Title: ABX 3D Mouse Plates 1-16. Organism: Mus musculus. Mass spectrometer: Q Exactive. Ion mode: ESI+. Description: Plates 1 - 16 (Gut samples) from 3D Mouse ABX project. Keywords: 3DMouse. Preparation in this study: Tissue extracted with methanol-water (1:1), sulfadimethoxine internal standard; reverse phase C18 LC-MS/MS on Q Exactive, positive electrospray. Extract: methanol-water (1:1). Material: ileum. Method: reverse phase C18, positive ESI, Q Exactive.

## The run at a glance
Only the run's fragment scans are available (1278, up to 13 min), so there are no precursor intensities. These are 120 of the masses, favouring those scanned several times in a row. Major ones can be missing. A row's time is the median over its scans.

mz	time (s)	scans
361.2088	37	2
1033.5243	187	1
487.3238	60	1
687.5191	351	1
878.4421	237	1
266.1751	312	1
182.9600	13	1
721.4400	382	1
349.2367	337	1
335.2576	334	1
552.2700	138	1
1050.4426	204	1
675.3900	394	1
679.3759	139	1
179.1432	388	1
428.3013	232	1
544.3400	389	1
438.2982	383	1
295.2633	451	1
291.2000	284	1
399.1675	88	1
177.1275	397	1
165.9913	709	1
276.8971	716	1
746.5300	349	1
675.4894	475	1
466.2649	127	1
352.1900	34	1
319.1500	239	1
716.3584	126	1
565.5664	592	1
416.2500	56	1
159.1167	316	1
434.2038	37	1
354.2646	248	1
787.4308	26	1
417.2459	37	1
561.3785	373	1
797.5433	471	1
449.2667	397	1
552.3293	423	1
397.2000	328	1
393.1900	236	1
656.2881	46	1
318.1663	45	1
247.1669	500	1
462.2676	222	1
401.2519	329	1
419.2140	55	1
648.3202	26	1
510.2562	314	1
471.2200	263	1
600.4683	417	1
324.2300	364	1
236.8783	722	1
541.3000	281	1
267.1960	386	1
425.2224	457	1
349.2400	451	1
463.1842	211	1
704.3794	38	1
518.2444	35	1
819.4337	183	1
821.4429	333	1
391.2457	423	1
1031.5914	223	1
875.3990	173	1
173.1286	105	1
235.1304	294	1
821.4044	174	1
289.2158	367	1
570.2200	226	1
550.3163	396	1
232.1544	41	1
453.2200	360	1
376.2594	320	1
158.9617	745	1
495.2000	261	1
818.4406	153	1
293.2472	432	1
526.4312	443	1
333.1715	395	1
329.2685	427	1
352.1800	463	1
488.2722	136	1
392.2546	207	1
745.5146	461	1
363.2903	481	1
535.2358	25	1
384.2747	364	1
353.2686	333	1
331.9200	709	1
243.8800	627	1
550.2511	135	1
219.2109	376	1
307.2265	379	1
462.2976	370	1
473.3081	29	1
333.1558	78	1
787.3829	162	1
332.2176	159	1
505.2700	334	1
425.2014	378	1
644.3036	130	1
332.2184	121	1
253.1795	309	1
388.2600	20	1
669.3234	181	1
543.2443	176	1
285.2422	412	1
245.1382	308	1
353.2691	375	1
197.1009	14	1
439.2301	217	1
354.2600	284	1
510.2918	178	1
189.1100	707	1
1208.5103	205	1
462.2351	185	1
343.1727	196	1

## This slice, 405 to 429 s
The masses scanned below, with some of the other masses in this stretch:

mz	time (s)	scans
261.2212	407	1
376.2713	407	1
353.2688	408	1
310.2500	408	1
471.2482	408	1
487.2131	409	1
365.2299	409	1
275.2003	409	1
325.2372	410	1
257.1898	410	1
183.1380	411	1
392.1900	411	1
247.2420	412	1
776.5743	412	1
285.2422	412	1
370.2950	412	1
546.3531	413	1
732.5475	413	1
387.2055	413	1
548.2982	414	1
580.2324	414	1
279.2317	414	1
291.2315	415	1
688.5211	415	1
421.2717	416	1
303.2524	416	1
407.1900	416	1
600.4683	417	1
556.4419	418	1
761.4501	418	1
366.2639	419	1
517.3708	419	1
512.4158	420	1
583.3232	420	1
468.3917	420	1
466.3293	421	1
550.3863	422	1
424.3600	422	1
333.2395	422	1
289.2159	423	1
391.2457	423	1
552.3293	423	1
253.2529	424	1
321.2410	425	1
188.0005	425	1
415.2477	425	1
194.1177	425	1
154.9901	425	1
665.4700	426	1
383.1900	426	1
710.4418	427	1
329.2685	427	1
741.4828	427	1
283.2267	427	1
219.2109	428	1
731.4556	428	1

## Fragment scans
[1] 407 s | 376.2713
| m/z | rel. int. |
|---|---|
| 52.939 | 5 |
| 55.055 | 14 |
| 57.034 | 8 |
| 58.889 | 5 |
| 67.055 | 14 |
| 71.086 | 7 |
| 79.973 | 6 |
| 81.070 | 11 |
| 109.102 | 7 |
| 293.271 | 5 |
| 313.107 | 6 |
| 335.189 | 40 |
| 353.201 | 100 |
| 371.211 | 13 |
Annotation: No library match. No confident formula. Low-mass fragments fit 109.102 C8H13+, 81.070 C6H9+, 71.086 C5H11+, 67.055 C5H7+, 57.034 C3H5O+, 55.055 C4H7+.

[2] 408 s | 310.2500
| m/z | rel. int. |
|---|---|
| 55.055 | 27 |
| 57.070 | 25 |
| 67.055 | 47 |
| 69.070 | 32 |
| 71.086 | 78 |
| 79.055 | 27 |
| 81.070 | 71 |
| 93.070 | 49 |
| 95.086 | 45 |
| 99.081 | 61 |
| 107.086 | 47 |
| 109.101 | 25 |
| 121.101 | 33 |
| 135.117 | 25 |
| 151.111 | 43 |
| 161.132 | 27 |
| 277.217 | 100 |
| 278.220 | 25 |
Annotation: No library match. No confident formula. Low-mass fragments fit 161.132 C12H17+, 135.117 C10H15+, 121.101 C9H13+, 109.101 C8H13+, 107.086 C8H11+, 99.081 C6H11O+, 95.086 C7H11+, 93.070 C7H9+, 81.070 C6H9+, 79.055 C6H7+, 71.086 C5H11+, 69.070 C5H9+, 67.055 C5H7+, 57.070 C4H9+, 55.055 C4H7+.

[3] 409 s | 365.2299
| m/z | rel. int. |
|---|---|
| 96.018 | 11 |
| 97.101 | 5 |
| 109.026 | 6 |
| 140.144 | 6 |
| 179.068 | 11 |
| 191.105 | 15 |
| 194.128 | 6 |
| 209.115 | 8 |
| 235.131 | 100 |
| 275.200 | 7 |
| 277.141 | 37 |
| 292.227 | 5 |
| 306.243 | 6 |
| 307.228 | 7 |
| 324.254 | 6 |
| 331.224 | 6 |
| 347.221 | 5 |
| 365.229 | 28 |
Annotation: Tentatively the lipid FA 18:2;O3 methyl ester (C19H34O5, [M+Na]+).
Fragment ions: 97.101: C7H13+; 109.026: C4H6NaO2+; 179.068: C8H12NaO3+ (loss of C11H22O2); 191.105: C10H16NaO2+ (loss of C9H18O3); 209.115: C10H18NaO3+ (loss of C9H16O2); 235.131: C12H20NaO3+ (loss of C7H14O2); 275.200: C16H28NaO2+ (loss of C3H6O3); 277.141: C14H22NaO4+ (loss of C5H12O); 307.228: C19H31O3+; 365.229: C19H34NaO5+ (precursor)

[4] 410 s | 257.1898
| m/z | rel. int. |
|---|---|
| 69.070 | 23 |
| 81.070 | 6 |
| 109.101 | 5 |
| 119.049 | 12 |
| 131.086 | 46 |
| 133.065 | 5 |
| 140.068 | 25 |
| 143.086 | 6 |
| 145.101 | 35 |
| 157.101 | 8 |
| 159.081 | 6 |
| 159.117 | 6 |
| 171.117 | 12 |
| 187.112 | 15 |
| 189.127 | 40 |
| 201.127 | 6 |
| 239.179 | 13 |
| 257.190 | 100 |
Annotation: The ion is C18H25O+.
Fragment ions: 69.070: C5H9+ (loss of C13H16O); 81.070: C6H9+ (loss of C12H16O); 109.101: C8H13+ (loss of C10H12O); 119.049: C8H7O+ (loss of C10H18); 131.086: C10H11+ (loss of C8H14O); 133.065: C9H9O+ (loss of C9H16); 143.086: C11H11+ (loss of C7H14O); 145.101: C11H13+ (loss of C7H12O); 157.101: C12H13+ (loss of C6H12O); 159.081: C11H11O+ (loss of C7H14); 159.117: C12H15+ (loss of C6H10O); 171.117: C13H15+ (loss of C5H10O); 187.112: C13H15O+ (loss of C5H10); 189.127: C13H17O+ (loss of C5H8); 201.127: C14H17O+ (loss of C4H8); 239.179: C18H23+ (loss of H2O); 257.190: C18H25O+ (precursor)

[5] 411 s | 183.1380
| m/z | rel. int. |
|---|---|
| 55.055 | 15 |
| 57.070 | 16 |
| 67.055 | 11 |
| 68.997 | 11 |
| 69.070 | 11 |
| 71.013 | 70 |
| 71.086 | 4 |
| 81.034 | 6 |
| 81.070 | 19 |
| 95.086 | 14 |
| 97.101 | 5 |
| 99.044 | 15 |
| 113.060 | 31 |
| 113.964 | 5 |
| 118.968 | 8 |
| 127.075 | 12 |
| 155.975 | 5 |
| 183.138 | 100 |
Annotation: Ion C11H19O2+, likely [M+H]+ of C11H18O2; structure open.
Chance of each structure for C11H18O2 [M+H]+: 0.18 2-hexyl-2,3-dihydropyran-4-one, CCCCCCC1CC(=O)C=CO1; 0.04 4-hexyl-3-hydroxycyclopent-2-en-1-one, CCCCCCC1CC(=O)C=C1O; 0.04 3-methyl-2-pentyl-2,3-dihydropyran-4-one, CCCCCC1OC=CC(=O)C1C; 0.04 2-methyl-2-pentyl-3H-pyran-4-one, CCCCCC1(C)CC(=O)C=CO1; 0.70 none of these
Fragment ions: 55.055: C4H7+ (loss of C7H12O2); 57.070: C4H9+ (loss of C7H10O2); 67.055: C5H7+ (loss of C6H12O2); 68.997: C3HO2+ (loss of C8H18); 69.070: C5H9+ (loss of C6H10O2); 71.013: C3H3O2+ (loss of C8H16); 71.086: C5H11+ (loss of C6H8O2); 81.034: C5H5O+ (loss of C6H14O); 81.070: C6H9+ (loss of C5H10O2); 95.086: C7H11+ (loss of C4H8O2); 97.101: C7H13+ (loss of C4H6O2); 99.044: C5H7O2+ (loss of C6H12); 113.060: C6H9O2+ (loss of C5H10); 127.075: C7H11O2+ (loss of C4H8); 183.138: C11H19O2+ (precursor)

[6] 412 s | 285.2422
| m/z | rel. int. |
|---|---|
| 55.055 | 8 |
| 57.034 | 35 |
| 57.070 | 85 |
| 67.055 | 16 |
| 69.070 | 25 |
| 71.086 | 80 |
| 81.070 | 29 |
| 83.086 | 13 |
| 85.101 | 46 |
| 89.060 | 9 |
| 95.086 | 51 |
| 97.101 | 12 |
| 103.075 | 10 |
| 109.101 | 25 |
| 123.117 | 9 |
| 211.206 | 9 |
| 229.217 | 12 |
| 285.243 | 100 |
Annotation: The ion is C17H33O3+. Class: Glycerolipids.
Fragment ions: 55.055: C4H7+; 57.034: C3H5O+; 57.070: C4H9+; 67.055: C5H7+; 69.070: C5H9+; 71.086: C5H11+; 81.070: C6H9+; 83.086: C6H11+; 85.101: C6H13+; 95.086: C7H11+ (loss of C10H22O3); 97.101: C7H13+ (loss of C10H20O3); 103.075: C5H11O2+ (loss of C12H22O); 109.101: C8H13+ (loss of C9H20O3); 123.117: C9H15+ (loss of C8H18O3); 211.206: C14H27O+ (loss of C3H6O2); 229.217: C14H29O2+ (loss of C3H4O); 285.243: C17H33O3+ (precursor)

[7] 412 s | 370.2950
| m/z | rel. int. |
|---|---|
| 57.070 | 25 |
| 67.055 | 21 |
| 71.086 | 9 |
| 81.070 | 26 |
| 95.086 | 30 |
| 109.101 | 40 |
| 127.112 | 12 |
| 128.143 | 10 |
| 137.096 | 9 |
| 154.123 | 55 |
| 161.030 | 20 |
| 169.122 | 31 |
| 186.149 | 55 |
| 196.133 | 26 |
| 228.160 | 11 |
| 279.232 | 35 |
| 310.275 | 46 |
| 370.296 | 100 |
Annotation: The ion is C21H40NO4+.
Fragment ions: 57.070: C4H9+; 67.055: C5H7+; 71.086: C5H11+; 81.070: C6H9+; 95.086: C7H11+; 109.101: C8H13+; 127.112: C8H15O+; 128.143: C8H18N+; 137.096: C9H13O+; 154.123: C9H16NO+; 169.122: C10H17O2+; 186.149: C10H20NO2+ (loss of C11H20O2); 196.133: C11H18NO2+ (loss of C10H22O2); 228.160: C12H22NO3+ (loss of C9H18O); 279.232: C18H31O2+ (loss of C3H9NO2); 310.275: C19H36NO2+ (loss of C2H4O2); 370.296: C21H40NO4+ (precursor)

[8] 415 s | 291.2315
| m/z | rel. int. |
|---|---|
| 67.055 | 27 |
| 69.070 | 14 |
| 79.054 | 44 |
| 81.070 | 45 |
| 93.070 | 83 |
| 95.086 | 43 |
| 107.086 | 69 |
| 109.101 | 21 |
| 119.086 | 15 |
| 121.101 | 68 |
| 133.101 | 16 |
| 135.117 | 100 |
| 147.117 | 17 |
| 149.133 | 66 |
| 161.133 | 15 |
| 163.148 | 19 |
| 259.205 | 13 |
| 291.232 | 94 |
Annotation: The ion is C19H31O2+. Class: Fatty Acyls.
Fragment ions: 67.055: C5H7+; 69.070: C5H9+; 79.054: C6H7+; 81.070: C6H9+; 93.070: C7H9+ (loss of C12H22O2); 95.086: C7H11+ (loss of C12H20O2); 107.086: C8H11+ (loss of C11H20O2); 109.101: C8H13+ (loss of C11H18O2); 119.086: C9H11+ (loss of C10H20O2); 121.101: C9H13+ (loss of C10H18O2); 133.101: C10H13+ (loss of C9H18O2); 135.117: C10H15+ (loss of C9H16O2); 147.117: C11H15+ (loss of C8H16O2); 149.133: C11H17+ (loss of C8H14O2); 161.133: C12H17+ (loss of C7H14O2); 163.148: C12H19+ (loss of C7H12O2); 259.205: C18H27O+ (loss of CH4O); 291.232: C19H31O2+ (precursor)

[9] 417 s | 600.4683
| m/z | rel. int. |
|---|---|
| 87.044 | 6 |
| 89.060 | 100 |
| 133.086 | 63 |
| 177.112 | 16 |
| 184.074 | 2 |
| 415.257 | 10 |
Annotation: [M+NH4]+ of C30H62O10; probably Polidocanol, CCCCCCCCCCCCOCCOCCOCCOCCOCCOCCOCCOCCOCCO or a near isomer. Class: Organooxygen compounds.
Fragment ions: 87.044: C4H7O2+; 89.060: C4H9O2+; 133.086: C6H13O3+; 177.112: C8H17O4+

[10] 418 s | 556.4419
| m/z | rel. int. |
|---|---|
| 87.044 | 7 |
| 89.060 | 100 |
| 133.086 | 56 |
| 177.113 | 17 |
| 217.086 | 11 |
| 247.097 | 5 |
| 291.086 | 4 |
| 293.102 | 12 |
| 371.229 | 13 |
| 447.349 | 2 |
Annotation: [M+NH4]+ of C28H58O9; probably Octaethylene glycol monododecyl ether, CCCCCCCCCCCCOCCOCCOCCOCCOCCOCCOCCOCCO or a near isomer. Class: Organooxygen compounds.
Fragment ions: 87.044: C4H7O2+; 89.060: C4H9O2+; 133.086: C6H13O3+; 177.113: C8H17O4+; 371.229: C16H35O9+ (loss of C12H27N)

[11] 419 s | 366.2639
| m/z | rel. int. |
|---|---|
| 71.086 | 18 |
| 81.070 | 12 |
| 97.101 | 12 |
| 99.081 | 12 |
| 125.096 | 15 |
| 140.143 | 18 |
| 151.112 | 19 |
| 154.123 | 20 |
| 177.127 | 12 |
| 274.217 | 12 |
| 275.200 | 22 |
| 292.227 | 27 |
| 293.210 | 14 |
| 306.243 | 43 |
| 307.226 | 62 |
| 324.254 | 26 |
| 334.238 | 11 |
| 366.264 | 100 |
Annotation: The ion is C21H36NO4+.
Fragment ions: 71.086: C5H11+; 81.070: C6H9+; 97.101: C7H13+; 99.081: C6H11O+; 125.096: C8H13O+; 140.143: C9H18N+; 151.112: C10H15O+; 154.123: C9H16NO+; 177.127: C12H17O+ (loss of C9H19NO3); 274.217: C18H28NO+ (loss of C3H8O3); 275.200: C18H27O2+ (loss of C3H9NO2); 292.227: C18H30NO2+ (loss of C3H6O2); 306.243: C19H32NO2+ (loss of C2H4O2); 324.254: C19H34NO3+ (loss of C2H2O); 334.238: C20H32NO3+ (loss of CH4O); 366.264: C21H36NO4+ (precursor)

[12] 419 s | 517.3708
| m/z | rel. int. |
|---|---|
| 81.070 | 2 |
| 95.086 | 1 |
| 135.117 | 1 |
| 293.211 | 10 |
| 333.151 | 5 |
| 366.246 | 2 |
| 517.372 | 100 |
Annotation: The ion is C26H54NaO8+. Another ion of the same compound would help confirm this.

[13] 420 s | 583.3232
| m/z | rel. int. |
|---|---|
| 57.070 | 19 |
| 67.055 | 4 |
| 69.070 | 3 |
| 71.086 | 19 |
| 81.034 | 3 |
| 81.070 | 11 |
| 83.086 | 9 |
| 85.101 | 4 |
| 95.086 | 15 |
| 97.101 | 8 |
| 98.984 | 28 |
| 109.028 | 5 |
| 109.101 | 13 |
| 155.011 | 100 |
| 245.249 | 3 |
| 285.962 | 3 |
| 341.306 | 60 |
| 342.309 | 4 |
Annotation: Probably LPI 18:0, C27H53O12P, as [M+H-H2O]+.
Fragment ions: 57.070: C4H9+; 67.055: C5H7+; 71.086: C5H11+; 81.070: C6H9+; 83.086: C6H11+; 85.101: C6H13+; 95.086: C7H11+; 97.101: C7H13+; 98.984: H4O4P+; 109.028: C6H5O2+; 109.101: C8H13+; 155.011: C3H8O5P+; 341.306: C21H41O3+

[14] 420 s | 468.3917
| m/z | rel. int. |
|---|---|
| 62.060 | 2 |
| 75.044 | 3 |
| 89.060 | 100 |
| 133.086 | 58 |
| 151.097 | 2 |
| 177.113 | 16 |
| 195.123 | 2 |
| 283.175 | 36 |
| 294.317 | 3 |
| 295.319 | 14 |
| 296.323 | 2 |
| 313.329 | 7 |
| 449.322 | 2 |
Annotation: Ion C24H54NO7+, likely [M+NH4]+ of C24H50O7; structure open. Class: Organooxygen compounds.
Chance of each structure for C24H50O7 [M+NH4]+: 0.15 Hexaethylene glycol monododecyl ether, CCCCCCCCCCCCOCCOCCOCCOCCOCCOCCO; 0.05 CCCCCCCCCCC(C)OCCOCCOCCOCCOCCOCCO (in silico); 0.04 CCCCCCCC(CCCC)OCCOCCOCCOCCOCCOCCO; 0.76 none of these
Fragment ions: 283.175: C12H27O7+ (loss of C12H27N)

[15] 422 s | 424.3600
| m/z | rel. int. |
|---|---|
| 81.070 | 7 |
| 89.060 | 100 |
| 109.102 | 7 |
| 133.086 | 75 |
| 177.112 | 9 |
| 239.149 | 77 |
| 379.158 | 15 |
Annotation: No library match. No confident formula. Low-mass fragments fit 133.086 C6H13O3+, 109.102 C8H13+, 89.060 C4H9O2+, 81.070 C6H9+.

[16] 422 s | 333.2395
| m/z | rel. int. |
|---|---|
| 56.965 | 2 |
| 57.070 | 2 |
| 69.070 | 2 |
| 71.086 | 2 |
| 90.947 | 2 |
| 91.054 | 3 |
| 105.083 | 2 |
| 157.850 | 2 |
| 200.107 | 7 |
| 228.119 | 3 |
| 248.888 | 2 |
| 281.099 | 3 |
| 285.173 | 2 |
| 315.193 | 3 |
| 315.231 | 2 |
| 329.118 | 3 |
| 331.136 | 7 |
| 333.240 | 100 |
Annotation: The ion is C19H34NaO3+. Another ion of the same compound would help confirm this.

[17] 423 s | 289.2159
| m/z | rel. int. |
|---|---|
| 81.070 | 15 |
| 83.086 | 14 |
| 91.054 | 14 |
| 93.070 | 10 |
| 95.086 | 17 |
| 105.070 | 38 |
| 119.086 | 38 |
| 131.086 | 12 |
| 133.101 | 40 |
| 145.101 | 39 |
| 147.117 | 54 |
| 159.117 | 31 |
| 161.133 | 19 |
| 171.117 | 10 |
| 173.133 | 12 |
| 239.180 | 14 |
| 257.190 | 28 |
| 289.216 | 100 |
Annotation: The ion is C19H29O2+.
Fragment ions: 81.070: C6H9+; 83.086: C6H11+; 91.054: C7H7+ (loss of C12H22O2); 93.070: C7H9+ (loss of C12H20O2); 95.086: C7H11+ (loss of C12H18O2); 105.070: C8H9+ (loss of C11H20O2); 119.086: C9H11+ (loss of C10H18O2); 131.086: C10H11+ (loss of C9H18O2); 133.101: C10H13+ (loss of C9H16O2); 145.101: C11H13+ (loss of C8H16O2); 147.117: C11H15+ (loss of C8H14O2); 159.117: C12H15+ (loss of C7H14O2); 161.133: C12H17+ (loss of C7H12O2); 171.117: C13H15+ (loss of C6H14O2); 173.133: C13H17+ (loss of C6H12O2); 239.180: C18H23+; 257.190: C18H25O+ (loss of CH4O); 289.216: C19H29O2+ (precursor)

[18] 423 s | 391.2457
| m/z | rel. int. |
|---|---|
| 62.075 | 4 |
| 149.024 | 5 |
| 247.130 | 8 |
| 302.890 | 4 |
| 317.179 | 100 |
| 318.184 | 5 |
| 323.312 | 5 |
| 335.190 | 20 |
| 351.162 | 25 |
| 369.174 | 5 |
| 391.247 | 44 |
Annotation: Tentative composition C21H36NaO5+. Another ion of the same compound would help confirm this. Some main peaks are unassigned, so the spectrum may be mixed.

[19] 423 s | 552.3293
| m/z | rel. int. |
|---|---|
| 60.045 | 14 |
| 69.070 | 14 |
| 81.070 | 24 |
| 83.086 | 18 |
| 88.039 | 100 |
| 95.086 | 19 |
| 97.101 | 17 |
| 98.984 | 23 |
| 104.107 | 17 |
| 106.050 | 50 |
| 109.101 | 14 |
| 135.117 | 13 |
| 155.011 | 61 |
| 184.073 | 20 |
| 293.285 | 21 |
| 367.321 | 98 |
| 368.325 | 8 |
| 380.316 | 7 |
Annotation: Tentatively the lipid LPS 20:1 (C26H50NO9P, [M+H]+).
Fragment ions: 60.045: C2H6NO+; 69.070: C5H9+; 81.070: C6H9+; 83.086: C6H11+; 88.039: C3H6NO2+; 95.086: C7H11+; 97.101: C7H13+; 98.984: H4O4P+; 104.107: C5H14NO+; 106.050: C3H8NO3+; 109.101: C8H13+; 135.117: C10H15+; 155.011: C3H8O5P+; 184.073: C5H15NO4P+; 293.285: C20H37O+; 367.321: C23H43O3+ (loss of C3H8NO6P); 380.316: C23H42NO3+ (loss of C3H9O6P)

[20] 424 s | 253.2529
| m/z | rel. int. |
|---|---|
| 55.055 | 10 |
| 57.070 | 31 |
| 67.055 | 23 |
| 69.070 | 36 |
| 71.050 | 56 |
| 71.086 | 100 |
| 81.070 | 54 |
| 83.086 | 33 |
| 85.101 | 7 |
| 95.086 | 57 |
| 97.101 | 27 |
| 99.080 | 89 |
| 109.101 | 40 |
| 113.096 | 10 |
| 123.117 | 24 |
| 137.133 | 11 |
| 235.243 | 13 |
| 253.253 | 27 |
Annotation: The ion is C17H33O+.
Fragment ions: 55.055: C4H7+ (loss of C13H26O); 57.070: C4H9+ (loss of C13H24O); 67.055: C5H7+ (loss of C12H26O); 69.070: C5H9+ (loss of C12H24O); 71.050: C4H7O+ (loss of C13H26); 71.086: C5H11+ (loss of C12H22O); 81.070: C6H9+ (loss of C11H24O); 83.086: C6H11+ (loss of C11H22O); 85.101: C6H13+ (loss of C11H20O); 95.086: C7H11+ (loss of C10H22O); 97.101: C7H13+ (loss of C10H20O); 99.080: C6H11O+ (loss of C11H22); 109.101: C8H13+ (loss of C9H20O); 113.096: C7H13O+ (loss of C10H20); 123.117: C9H15+ (loss of C8H18O); 137.133: C10H17+ (loss of C7H16O); 235.243: C17H31+ (loss of H2O); 253.253: C17H33O+ (precursor)

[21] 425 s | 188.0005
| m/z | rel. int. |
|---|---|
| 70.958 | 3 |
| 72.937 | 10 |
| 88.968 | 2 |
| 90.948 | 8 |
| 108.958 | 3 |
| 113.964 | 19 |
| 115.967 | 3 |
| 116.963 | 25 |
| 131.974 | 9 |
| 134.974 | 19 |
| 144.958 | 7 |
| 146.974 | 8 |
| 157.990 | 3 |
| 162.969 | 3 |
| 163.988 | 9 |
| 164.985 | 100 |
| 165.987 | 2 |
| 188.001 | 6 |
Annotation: Reads as inorganic or metal-containing ion.

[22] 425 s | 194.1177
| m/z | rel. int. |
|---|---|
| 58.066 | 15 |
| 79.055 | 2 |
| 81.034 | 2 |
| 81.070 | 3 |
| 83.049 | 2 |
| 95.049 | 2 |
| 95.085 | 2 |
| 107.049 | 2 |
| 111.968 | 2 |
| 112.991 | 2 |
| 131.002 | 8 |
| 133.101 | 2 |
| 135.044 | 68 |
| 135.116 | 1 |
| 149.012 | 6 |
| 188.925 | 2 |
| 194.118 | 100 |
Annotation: Tentatively (4-carboxyphenyl)methyl-trimethylazanium, C[N+](C)(C)Cc1ccc(C(=O)O)cc1 (C11H16NO2, [M]+).
Chance of each structure for C11H16NO2 [M]+: 0.55 (4-carboxyphenyl)methyl-trimethylazanium, C[N+](C)(C)Cc1ccc(C(=O)O)cc1; 0.06 (3-carboxyphenyl)methyl-trimethylazanium, C[N+](C)(C)Cc1cccc(C(=O)O)c1; 0.39 none of these
Fragment ions: 58.066: C3H8N+ (loss of C8H8O2); 135.044: C8H7O2+ (loss of C3H9N); 194.118: C11H16NO2+ (precursor)

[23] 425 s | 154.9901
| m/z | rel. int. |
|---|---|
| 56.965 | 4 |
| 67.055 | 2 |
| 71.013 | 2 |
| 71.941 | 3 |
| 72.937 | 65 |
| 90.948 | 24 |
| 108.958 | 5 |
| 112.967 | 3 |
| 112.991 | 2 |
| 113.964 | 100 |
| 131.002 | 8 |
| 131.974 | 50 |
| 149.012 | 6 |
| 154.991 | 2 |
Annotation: Reads as inorganic or metal-containing ion.

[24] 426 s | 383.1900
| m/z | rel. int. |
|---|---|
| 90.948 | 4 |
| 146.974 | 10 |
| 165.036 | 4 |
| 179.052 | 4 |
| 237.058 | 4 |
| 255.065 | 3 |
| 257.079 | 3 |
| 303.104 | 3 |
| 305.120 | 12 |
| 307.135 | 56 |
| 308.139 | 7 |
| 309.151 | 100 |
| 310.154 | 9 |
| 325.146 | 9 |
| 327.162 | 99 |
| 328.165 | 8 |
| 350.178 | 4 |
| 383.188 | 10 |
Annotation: Likely iron adduct ion: FeC14H37N3O3S+.

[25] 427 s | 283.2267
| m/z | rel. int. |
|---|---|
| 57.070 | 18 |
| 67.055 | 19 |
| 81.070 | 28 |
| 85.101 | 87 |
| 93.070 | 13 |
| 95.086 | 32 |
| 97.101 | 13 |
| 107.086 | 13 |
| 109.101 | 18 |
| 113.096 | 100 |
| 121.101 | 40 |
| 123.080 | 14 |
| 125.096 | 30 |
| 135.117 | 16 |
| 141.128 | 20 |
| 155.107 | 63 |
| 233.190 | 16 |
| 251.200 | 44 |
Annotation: The ion is C17H31O3+.
Fragment ions: 57.070: C4H9+; 67.055: C5H7+; 81.070: C6H9+; 85.101: C6H13+ (loss of C11H18O3); 93.070: C7H9+ (loss of C10H22O3); 95.086: C7H11+ (loss of C10H20O3); 97.101: C7H13+ (loss of C10H18O3); 107.086: C8H11+ (loss of C9H20O3); 109.101: C8H13+ (loss of C9H18O3); 113.096: C7H13O+ (loss of C10H18O2); 121.101: C9H13+ (loss of C8H18O3); 123.080: C8H11O+ (loss of C9H20O2); 125.096: C8H13O+ (loss of C9H18O2); 135.117: C10H15+ (loss of C7H16O3); 141.128: C9H17O+ (loss of C8H14O2); 155.107: C9H15O2+ (loss of C8H16O); 233.190: C16H25O+; 251.200: C16H27O2+ (loss of CH4O)

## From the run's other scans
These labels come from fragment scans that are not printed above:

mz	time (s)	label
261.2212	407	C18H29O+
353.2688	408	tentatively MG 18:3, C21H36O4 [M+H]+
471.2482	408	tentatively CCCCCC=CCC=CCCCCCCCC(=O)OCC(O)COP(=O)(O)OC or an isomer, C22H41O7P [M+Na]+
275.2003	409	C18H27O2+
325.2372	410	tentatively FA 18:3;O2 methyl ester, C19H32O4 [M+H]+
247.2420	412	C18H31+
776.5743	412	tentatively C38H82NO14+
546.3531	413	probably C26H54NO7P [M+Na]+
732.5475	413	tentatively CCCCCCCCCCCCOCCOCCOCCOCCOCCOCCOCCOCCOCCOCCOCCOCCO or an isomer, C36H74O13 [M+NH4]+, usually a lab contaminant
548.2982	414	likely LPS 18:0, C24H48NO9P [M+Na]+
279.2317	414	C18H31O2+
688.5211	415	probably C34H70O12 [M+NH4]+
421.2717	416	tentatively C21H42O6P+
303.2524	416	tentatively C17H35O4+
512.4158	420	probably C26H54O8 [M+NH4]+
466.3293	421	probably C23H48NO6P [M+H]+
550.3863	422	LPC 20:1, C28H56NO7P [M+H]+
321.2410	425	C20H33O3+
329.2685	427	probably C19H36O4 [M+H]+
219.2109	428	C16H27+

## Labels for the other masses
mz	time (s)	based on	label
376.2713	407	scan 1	unknown
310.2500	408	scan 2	unknown
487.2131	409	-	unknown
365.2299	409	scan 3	tentatively FA 18:2;O3 methyl ester, C19H34O5 [M+Na]+
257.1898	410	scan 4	C18H25O+
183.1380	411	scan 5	probably C11H18O2 [M+H]+
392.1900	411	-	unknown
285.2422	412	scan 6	C17H33O3+
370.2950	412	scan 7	C21H40NO4+
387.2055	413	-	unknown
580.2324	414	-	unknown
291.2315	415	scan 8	C19H31O2+
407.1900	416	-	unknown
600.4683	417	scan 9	likely Polidocanol or an isomer, C30H62O10 [M+NH4]+, usually a lab contaminant
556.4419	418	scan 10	likely Octaethylene glycol monododecyl ether or an isomer, C28H58O9 [M+NH4]+, usually a lab contaminant
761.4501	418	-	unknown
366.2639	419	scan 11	C21H36NO4+
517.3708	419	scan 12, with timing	probably [M+Na]+ of the molecule that gives 512.4158 (C26H54O8)
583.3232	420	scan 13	likely LPI 18:0, C27H53O12P [M+H-H2O]+
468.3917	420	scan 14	probably C24H50O7 [M+NH4]+
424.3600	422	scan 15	unknown
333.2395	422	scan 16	probably C19H34NaO3+
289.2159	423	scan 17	C19H29O2+
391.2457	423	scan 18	tentatively C21H36NaO5+ (the spectrum may be mixed)
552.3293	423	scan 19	tentatively LPS 20:1, C26H50NO9P [M+H]+
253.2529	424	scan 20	C17H33O+
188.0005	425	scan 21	probably an inorganic or metal-containing ion
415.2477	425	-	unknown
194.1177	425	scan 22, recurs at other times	tentatively (4-carboxyphenyl)methyl-trimethylazanium, C11H16NO2 [M]+, usually a lab contaminant (perhaps background, or a peak's tail)
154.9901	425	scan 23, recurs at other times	probably an inorganic or metal-containing ion (perhaps background, or a peak's tail)
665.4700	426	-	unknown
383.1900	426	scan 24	probably an iron adduct ion
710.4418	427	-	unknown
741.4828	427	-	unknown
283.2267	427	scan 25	C17H31O3+
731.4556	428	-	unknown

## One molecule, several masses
- At 420 s, 2 masses probably come from one molecule, C26H54O8: 512.4158 [M+NH4]+ and 517.3708 [M+Na]+.